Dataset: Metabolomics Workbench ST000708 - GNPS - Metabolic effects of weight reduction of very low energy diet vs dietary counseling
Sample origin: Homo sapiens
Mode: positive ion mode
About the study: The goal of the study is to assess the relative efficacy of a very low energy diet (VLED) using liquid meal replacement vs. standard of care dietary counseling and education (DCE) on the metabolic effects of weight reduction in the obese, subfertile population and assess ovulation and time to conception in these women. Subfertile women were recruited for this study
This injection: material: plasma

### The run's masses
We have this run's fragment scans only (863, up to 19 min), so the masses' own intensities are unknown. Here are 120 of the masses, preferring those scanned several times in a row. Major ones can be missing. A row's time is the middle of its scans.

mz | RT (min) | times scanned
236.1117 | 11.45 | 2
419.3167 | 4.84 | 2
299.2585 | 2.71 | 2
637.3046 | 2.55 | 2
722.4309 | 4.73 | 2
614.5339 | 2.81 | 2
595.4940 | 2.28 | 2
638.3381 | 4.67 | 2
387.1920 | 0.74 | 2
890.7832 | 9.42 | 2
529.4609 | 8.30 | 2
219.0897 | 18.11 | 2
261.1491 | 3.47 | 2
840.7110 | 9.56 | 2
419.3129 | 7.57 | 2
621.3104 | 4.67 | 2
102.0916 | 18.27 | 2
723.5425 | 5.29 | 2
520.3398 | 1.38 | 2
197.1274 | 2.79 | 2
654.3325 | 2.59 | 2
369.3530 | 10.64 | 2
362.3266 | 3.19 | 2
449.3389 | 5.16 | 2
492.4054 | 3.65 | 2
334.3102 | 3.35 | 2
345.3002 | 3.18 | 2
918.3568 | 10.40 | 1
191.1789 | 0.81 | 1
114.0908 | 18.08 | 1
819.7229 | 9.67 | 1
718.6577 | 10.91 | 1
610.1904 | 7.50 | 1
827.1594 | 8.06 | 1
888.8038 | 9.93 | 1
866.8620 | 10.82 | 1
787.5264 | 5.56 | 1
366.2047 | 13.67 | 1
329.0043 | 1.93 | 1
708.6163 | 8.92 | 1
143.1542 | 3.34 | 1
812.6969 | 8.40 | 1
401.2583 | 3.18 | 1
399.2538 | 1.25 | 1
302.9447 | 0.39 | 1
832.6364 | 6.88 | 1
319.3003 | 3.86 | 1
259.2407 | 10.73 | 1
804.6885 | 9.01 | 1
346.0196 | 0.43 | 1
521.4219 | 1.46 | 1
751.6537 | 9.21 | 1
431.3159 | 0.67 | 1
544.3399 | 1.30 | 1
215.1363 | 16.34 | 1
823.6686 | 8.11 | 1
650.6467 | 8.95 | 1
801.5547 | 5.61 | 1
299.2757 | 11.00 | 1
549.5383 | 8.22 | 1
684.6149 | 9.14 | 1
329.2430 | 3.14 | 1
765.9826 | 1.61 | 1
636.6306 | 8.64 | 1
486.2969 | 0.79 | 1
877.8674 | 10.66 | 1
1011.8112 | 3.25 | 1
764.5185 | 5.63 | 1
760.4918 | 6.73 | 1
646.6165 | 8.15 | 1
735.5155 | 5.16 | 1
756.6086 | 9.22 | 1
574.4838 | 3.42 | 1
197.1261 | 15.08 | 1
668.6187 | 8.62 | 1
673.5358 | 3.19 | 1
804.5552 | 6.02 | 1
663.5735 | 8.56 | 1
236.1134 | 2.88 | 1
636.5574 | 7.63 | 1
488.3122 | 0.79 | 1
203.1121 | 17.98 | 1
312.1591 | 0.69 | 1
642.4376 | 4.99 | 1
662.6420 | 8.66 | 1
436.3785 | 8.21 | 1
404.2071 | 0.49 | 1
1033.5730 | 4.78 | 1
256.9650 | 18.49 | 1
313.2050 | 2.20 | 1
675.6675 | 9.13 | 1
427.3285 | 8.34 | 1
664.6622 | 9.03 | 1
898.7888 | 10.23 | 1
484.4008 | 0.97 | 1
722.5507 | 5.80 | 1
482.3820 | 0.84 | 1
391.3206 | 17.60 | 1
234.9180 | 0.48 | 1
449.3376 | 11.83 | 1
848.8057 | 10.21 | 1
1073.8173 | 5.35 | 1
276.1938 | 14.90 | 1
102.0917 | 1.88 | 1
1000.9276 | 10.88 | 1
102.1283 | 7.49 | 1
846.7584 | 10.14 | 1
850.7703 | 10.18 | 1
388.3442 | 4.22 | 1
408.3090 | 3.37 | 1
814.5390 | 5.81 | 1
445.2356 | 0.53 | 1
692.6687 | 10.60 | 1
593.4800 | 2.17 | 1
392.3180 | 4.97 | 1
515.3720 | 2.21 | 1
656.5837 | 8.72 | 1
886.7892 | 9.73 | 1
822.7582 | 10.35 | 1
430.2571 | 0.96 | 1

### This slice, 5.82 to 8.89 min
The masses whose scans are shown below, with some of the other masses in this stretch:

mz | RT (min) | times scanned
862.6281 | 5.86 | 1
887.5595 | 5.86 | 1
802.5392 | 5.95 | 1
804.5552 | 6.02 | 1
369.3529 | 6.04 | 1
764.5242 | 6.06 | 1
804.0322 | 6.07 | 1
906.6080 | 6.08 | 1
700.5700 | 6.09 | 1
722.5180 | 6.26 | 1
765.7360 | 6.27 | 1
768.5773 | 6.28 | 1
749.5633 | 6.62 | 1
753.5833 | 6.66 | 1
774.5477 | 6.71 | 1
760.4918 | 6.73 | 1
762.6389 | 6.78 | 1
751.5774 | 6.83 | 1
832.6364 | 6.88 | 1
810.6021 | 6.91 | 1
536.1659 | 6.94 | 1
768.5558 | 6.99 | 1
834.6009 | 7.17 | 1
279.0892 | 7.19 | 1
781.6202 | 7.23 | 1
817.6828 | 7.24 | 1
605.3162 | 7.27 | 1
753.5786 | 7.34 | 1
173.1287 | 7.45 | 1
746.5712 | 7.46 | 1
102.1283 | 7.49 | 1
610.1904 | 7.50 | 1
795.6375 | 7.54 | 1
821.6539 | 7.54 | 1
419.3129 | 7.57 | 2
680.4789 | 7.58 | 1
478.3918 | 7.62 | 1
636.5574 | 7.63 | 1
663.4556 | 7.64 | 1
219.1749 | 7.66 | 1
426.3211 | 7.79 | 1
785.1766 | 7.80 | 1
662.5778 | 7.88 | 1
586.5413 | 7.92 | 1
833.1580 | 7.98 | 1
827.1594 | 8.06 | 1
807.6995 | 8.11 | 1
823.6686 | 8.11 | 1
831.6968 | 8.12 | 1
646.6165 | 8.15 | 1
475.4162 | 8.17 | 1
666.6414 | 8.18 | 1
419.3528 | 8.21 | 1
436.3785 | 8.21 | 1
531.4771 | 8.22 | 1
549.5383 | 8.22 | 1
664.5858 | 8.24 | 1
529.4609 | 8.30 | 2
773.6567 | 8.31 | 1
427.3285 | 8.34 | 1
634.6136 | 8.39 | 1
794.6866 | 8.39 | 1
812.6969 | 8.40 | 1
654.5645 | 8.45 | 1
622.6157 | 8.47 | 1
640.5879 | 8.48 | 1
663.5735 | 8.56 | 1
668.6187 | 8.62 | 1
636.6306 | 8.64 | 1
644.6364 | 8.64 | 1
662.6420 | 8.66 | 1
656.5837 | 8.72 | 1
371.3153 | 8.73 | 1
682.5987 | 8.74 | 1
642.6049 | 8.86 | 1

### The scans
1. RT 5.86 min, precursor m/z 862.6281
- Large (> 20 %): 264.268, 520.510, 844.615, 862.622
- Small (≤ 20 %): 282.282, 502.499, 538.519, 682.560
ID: [M+H]+ of Hex2Cer 18:1;O2/16:0, C46H87NO13; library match, given at the level the spectrum supports. (dihexosylceramide).
Peak assignments: 862.622 C46H88NO13+ precursor; 844.615 C46H86NO12+; 682.560 C40H76NO7+; 538.519 C34H68NO3+; 520.510 C34H66NO2+; 282.282 C18H36NO+; 264.268 C18H34N+

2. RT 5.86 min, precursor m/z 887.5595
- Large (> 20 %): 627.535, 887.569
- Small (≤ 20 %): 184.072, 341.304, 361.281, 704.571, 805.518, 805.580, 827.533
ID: Tentatively the lipid PI 38:4 (C47H83O13P, [M+H]+). (p = 0.58).
Peak assignments: 887.569 C47H84O13P+ precursor; 627.535 C41H71O4+; 341.304 C21H41O3+

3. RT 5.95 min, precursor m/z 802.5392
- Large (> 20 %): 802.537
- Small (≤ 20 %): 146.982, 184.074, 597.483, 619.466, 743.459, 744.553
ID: Likely the lipid PC 36:5 (C44H78NO8P, [M+Na]+).

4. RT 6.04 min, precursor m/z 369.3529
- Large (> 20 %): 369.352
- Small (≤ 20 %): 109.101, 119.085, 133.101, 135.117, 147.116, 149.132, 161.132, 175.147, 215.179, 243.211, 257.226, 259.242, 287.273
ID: Tentatively Cholesterol, CC(C)CCCC(C)C1CCC2C3CC=C4CC(O)CCC4(C)C3CCC12C or a related isomer (C27H46O, [M+H-H2O]+). (p = 0.61). Likely class: Steroids and steroid derivatives.
Possible structures for C27H46O [M+H-H2O]+ (probability): Cholesterol, CC(C)CCCC(C)C1CCC2C3CC=C4CC(O)CCC4(C)C3CCC12C 30%; other 70%
Peak assignments: 369.352 C27H45+ precursor; 287.273 C21H35+; 259.242 C19H31+; 257.226 C19H29+; 243.211 C18H27+; 161.132 C12H17+; 135.117 C10H15+; 133.101 C10H13+; 119.085 C9H11+; 109.101 C8H13+

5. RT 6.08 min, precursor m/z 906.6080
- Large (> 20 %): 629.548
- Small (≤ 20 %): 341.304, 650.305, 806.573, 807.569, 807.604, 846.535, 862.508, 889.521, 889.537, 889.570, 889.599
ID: PI 38:3, C47H85O13P, [M+NH4]+; phosphatidylinositol by its class-specific fragments.
Peak assignments: 806.573 C46H81NO8P+; 341.304 C21H41O3+

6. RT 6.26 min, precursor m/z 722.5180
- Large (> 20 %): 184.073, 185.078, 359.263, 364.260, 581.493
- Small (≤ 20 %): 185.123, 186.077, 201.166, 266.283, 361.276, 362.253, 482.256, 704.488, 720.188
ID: Ion formula C41H73NO7P+; adduct and structure open. (p = 1.00). Likely class: Glycerophospholipids.
Peak assignments: 364.260 C18H39NO4P+; 361.276 C23H37O3+; 359.263 C26H33N+•; 184.073 C5H15NO4P+

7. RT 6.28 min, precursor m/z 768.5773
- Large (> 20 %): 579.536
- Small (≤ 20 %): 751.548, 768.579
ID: Likely formula C40H79O10P ([M+NH4]+, ion C40H83NO10P+). (p = 0.99).
Peak assignments: 768.579 C40H83NO10P+ precursor; 751.548 C40H80O10P+; 579.536 C37H71O4+

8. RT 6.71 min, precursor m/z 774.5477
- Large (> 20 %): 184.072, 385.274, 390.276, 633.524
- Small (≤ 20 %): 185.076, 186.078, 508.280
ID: Ion formula C45H77NO7P+; adduct and structure open. (p = 1.00).
Peak assignments: 390.276 C20H41NO4P+

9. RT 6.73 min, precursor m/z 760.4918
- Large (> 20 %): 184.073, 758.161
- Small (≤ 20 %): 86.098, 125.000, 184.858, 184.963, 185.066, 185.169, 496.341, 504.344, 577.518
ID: Level 4: C43H71NO8P+.
Peak assignments: 496.341 C24H51NO7P+; 184.073 C5H15NO4P+; 125.000 C2H6O4P+; 86.098 C5H12N+

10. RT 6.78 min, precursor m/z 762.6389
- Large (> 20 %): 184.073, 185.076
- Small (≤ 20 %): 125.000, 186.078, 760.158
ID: Lipid: PC O-35:0 (C43H88NO7P, [M+H]+). Only the total of carbons and double bonds is known.
Peak assignments: 184.073 C5H15NO4P+

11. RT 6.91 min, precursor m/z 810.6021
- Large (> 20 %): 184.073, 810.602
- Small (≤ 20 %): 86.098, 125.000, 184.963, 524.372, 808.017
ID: Level 3: PC 38:4 | C46H84NO8P | [M+H]+.
Peak assignments: 810.602 C46H85NO8P+ precursor; 524.372 C26H55NO7P+; 184.073 C5H15NO4P+; 125.000 C2H6O4P+

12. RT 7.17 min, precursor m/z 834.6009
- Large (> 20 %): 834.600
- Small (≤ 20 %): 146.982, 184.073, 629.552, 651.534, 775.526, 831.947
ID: Tentative composition C46H86NNaO8P+. (p = 0.59). Likely class: Glycerophospholipids.
Peak assignments: 834.600 C46H86NNaO8P+ precursor; 775.526 C43H77NaO8P+; 146.982 C2H5NaO4P+

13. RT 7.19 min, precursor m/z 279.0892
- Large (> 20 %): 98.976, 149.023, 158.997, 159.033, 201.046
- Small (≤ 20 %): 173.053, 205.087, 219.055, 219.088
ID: Likely metal adduct ion. (p = 0.56)

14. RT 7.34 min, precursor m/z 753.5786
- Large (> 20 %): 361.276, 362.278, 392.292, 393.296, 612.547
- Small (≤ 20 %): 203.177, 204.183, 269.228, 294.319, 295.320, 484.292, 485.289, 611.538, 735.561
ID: Tentative composition C42H83NaO7P+. Another ion of the same compound would help confirm this. (p = 0.64).
Peak assignments: 361.276 C23H37O3+; 269.228 C20H29+

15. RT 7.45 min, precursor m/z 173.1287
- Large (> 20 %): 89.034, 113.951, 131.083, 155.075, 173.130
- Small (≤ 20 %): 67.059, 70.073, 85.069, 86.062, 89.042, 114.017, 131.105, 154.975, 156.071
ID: Tentative composition C8H17N2O2+. (p = 0.66).
Possible structures for C8H16N2O2 [M+H]+ (probability): N,N'-di(propan-2-yl)oxamide, CC(C)NC(=O)C(=O)NC(C)C 38%; other 62%
Peak assignments: 173.130 C8H17N2O2+ precursor; 131.083 C5H11N2O2+; 89.034 C2H5N2O2+

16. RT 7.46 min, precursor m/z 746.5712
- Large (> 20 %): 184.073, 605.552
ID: Ion formula C41H81NO8P+; adduct and structure open. (p = 1.00). Likely class: Glycerophospholipids.
Peak assignments: 605.552 C39H73O4+

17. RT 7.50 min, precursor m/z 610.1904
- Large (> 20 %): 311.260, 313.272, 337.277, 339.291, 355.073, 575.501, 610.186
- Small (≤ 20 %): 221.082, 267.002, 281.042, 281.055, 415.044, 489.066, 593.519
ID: Likely siloxane background ion. (p = 0.95)

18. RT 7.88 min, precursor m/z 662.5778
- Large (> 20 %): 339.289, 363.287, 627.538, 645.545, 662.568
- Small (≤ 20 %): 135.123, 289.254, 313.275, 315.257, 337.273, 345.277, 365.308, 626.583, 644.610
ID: No confident formula. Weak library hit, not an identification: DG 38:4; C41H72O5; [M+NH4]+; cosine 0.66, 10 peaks.

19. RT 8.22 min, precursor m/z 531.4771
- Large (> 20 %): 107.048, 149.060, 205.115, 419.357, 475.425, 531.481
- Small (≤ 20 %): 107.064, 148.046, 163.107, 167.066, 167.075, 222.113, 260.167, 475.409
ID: Tentative composition C35H63O3+. This scan alone may not settle the call.

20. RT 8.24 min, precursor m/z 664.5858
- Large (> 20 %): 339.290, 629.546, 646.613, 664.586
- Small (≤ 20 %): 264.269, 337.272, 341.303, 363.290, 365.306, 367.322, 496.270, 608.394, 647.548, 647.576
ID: Tentative composition C41H78NO5+. This scan alone may not settle the call.

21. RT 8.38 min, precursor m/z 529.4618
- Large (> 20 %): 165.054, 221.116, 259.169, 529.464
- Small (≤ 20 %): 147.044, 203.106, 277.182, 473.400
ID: Tentatively CCCCCCCCCCCCCCCCCCOC(=O)C=Cc1cc(C(C)(C)C)c(O)c(C(C)(C)C)c1 or a related isomer (C35H60O3, [M+H]+). (p = 0.69). Likely class: Fatty Acyls.
Peak assignments: 529.464 C35H61O3+ precursor; 473.400 C31H53O3+; 277.182 C17H25O3+; 259.169 C17H23O2+; 147.044 C9H7O2+

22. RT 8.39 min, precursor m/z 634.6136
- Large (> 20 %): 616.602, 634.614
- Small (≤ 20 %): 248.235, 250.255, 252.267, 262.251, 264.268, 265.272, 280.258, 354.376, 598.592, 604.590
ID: Likely formula C41H79NO3 ([M+H]+, ion C41H80NO3+). (p = 0.84). Likely class: Sphingolipids. This scan alone may not settle the call.
Peak assignments: 634.614 C41H80NO3+ precursor; 616.602 C41H78NO2+; 598.592 C41H76NO+; 264.268 C18H34N+; 250.255 C17H32N+

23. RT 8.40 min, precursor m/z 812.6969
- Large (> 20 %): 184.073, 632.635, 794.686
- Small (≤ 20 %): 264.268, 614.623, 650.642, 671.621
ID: Neutral losses: H2O to 794.686, C6H12O6 to 632.635. No confident formula. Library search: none.

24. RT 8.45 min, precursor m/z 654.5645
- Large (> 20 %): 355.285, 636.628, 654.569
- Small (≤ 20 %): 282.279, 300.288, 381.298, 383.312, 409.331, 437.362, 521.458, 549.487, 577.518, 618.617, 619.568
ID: Tentative composition C39H76NO6+.

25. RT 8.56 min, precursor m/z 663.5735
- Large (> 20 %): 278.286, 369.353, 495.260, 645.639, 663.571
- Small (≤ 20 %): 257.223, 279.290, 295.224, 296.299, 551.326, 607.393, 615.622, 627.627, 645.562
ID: Ion formula C45H75O3+; adduct and structure open. This scan alone may not settle the call.

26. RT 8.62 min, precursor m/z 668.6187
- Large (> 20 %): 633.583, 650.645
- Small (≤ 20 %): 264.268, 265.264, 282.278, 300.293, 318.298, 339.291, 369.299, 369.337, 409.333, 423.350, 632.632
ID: Ion formula C41H82NO5+; adduct and structure open. This scan alone may not settle the call.

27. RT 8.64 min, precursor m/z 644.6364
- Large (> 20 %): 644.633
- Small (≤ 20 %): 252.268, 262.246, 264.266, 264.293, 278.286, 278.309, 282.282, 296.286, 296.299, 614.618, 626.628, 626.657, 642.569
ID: Likely formula C43H83NO3 ([M+H-H2O]+, ion C43H82NO2+). (p = 0.92). Likely class: Sphingolipids. This scan alone may not settle the call.
Peak assignments: 644.633 C43H82NO2+ precursor; 626.628 C43H80NO+; 278.286 C19H36N+; 252.268 C17H34N+

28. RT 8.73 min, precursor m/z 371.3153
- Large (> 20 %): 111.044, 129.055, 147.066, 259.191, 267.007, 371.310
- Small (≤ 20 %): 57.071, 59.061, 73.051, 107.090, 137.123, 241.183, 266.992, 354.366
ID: By mass alone: 129.055 C6H9O3+, 59.061 C2H7N2+, 57.071 C4H9+. Tentative formulas, best first: C22H43O4+ 0.40. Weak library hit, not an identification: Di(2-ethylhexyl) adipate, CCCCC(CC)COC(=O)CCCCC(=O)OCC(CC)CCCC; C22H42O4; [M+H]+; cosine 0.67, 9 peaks.

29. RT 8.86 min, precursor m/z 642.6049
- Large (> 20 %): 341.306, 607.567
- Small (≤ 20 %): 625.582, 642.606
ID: Tentative composition C39H80NO5+.
Peak assignments: 642.606 C39H80NO5+ precursor; 607.567 C39H75O4+; 341.306 C21H41O3+

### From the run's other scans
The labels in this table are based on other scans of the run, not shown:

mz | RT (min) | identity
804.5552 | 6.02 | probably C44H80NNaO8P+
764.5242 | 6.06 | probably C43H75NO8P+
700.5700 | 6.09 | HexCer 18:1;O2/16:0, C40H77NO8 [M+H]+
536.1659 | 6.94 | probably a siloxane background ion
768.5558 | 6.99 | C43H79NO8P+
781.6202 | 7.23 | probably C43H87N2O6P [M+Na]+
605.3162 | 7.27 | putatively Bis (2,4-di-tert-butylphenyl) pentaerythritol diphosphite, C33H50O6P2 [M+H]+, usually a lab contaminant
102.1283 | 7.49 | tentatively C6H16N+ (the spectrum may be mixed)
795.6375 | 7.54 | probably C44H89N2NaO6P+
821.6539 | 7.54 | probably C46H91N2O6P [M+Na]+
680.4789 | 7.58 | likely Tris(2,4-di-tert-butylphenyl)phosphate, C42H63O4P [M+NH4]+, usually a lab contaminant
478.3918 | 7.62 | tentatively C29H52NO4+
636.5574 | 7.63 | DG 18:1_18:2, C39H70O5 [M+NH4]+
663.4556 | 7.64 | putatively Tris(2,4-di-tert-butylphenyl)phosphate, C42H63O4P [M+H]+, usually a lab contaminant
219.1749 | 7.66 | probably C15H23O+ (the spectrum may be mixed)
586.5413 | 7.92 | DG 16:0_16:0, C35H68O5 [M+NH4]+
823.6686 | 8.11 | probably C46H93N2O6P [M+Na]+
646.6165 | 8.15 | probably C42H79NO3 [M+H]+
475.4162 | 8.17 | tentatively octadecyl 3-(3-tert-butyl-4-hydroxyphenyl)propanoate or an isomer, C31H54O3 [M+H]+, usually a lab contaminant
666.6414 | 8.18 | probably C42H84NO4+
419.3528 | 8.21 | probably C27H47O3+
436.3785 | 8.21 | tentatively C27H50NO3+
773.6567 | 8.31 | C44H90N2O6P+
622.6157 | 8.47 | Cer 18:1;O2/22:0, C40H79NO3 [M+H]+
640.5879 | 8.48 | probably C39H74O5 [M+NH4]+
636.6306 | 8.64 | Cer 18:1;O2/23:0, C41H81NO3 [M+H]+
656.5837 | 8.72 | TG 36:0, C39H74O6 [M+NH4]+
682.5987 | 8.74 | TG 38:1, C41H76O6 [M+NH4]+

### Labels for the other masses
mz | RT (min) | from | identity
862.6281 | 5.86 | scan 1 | putatively Hex2Cer 18:1;O2/16:0, C46H87NO13 [M+H]+
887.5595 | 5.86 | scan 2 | tentatively PI 38:4, C47H83O13P [M+H]+
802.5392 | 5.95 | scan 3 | likely PC 36:5, C44H78NO8P [M+Na]+
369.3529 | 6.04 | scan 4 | tentatively Cholesterol or an isomer, C27H46O [M+H-H2O]+
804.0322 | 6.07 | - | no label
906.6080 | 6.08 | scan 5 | PI 38:3, C47H85O13P [M+NH4]+
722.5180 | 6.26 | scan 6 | C41H73NO7P+
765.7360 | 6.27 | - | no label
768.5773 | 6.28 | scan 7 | probably C40H79O10P [M+NH4]+
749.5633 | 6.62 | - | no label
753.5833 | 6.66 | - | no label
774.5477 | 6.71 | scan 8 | C45H77NO7P+
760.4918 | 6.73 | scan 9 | C43H71NO8P+
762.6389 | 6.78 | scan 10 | PC O-35:0, C43H88NO7P [M+H]+
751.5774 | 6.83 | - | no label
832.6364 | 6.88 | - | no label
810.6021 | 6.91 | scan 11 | PC 38:4, C46H84NO8P [M+H]+
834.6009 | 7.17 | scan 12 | tentatively C46H86NNaO8P+
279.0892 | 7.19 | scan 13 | probably a metal adduct ion
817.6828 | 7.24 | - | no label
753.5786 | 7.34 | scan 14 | tentatively C42H83NaO7P+
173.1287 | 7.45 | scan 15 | tentatively C8H17N2O2+
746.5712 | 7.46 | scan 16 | C41H81NO8P+
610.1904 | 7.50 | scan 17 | probably a siloxane background ion
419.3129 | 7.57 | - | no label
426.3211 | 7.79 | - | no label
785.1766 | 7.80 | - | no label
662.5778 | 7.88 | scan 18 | no label
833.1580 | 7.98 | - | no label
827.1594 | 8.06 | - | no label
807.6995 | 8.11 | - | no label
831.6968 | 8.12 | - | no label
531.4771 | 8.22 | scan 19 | tentatively C35H63O3+
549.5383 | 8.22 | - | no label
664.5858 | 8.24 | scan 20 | tentatively C41H78NO5+
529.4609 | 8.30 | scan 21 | tentatively CCCCCCCCCCCCCCCCCCOC(=O)C=Cc1cc(C(C)(C)C)c(O)c(C(C)(C)C)c1 or an isomer, C35H60O3 [M+H]+, usually a lab contaminant
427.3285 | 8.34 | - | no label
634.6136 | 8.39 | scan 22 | probably C41H79NO3 [M+H]+
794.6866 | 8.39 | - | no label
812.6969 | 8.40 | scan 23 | no label
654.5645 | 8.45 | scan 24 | tentatively C39H76NO6+
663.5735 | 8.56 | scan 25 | probably C45H75O3+
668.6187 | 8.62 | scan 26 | probably C41H82NO5+
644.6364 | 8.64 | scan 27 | probably C43H83NO3 [M+H-H2O]+
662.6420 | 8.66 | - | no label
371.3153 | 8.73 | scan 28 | no label
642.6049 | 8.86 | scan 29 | tentatively C39H80NO5+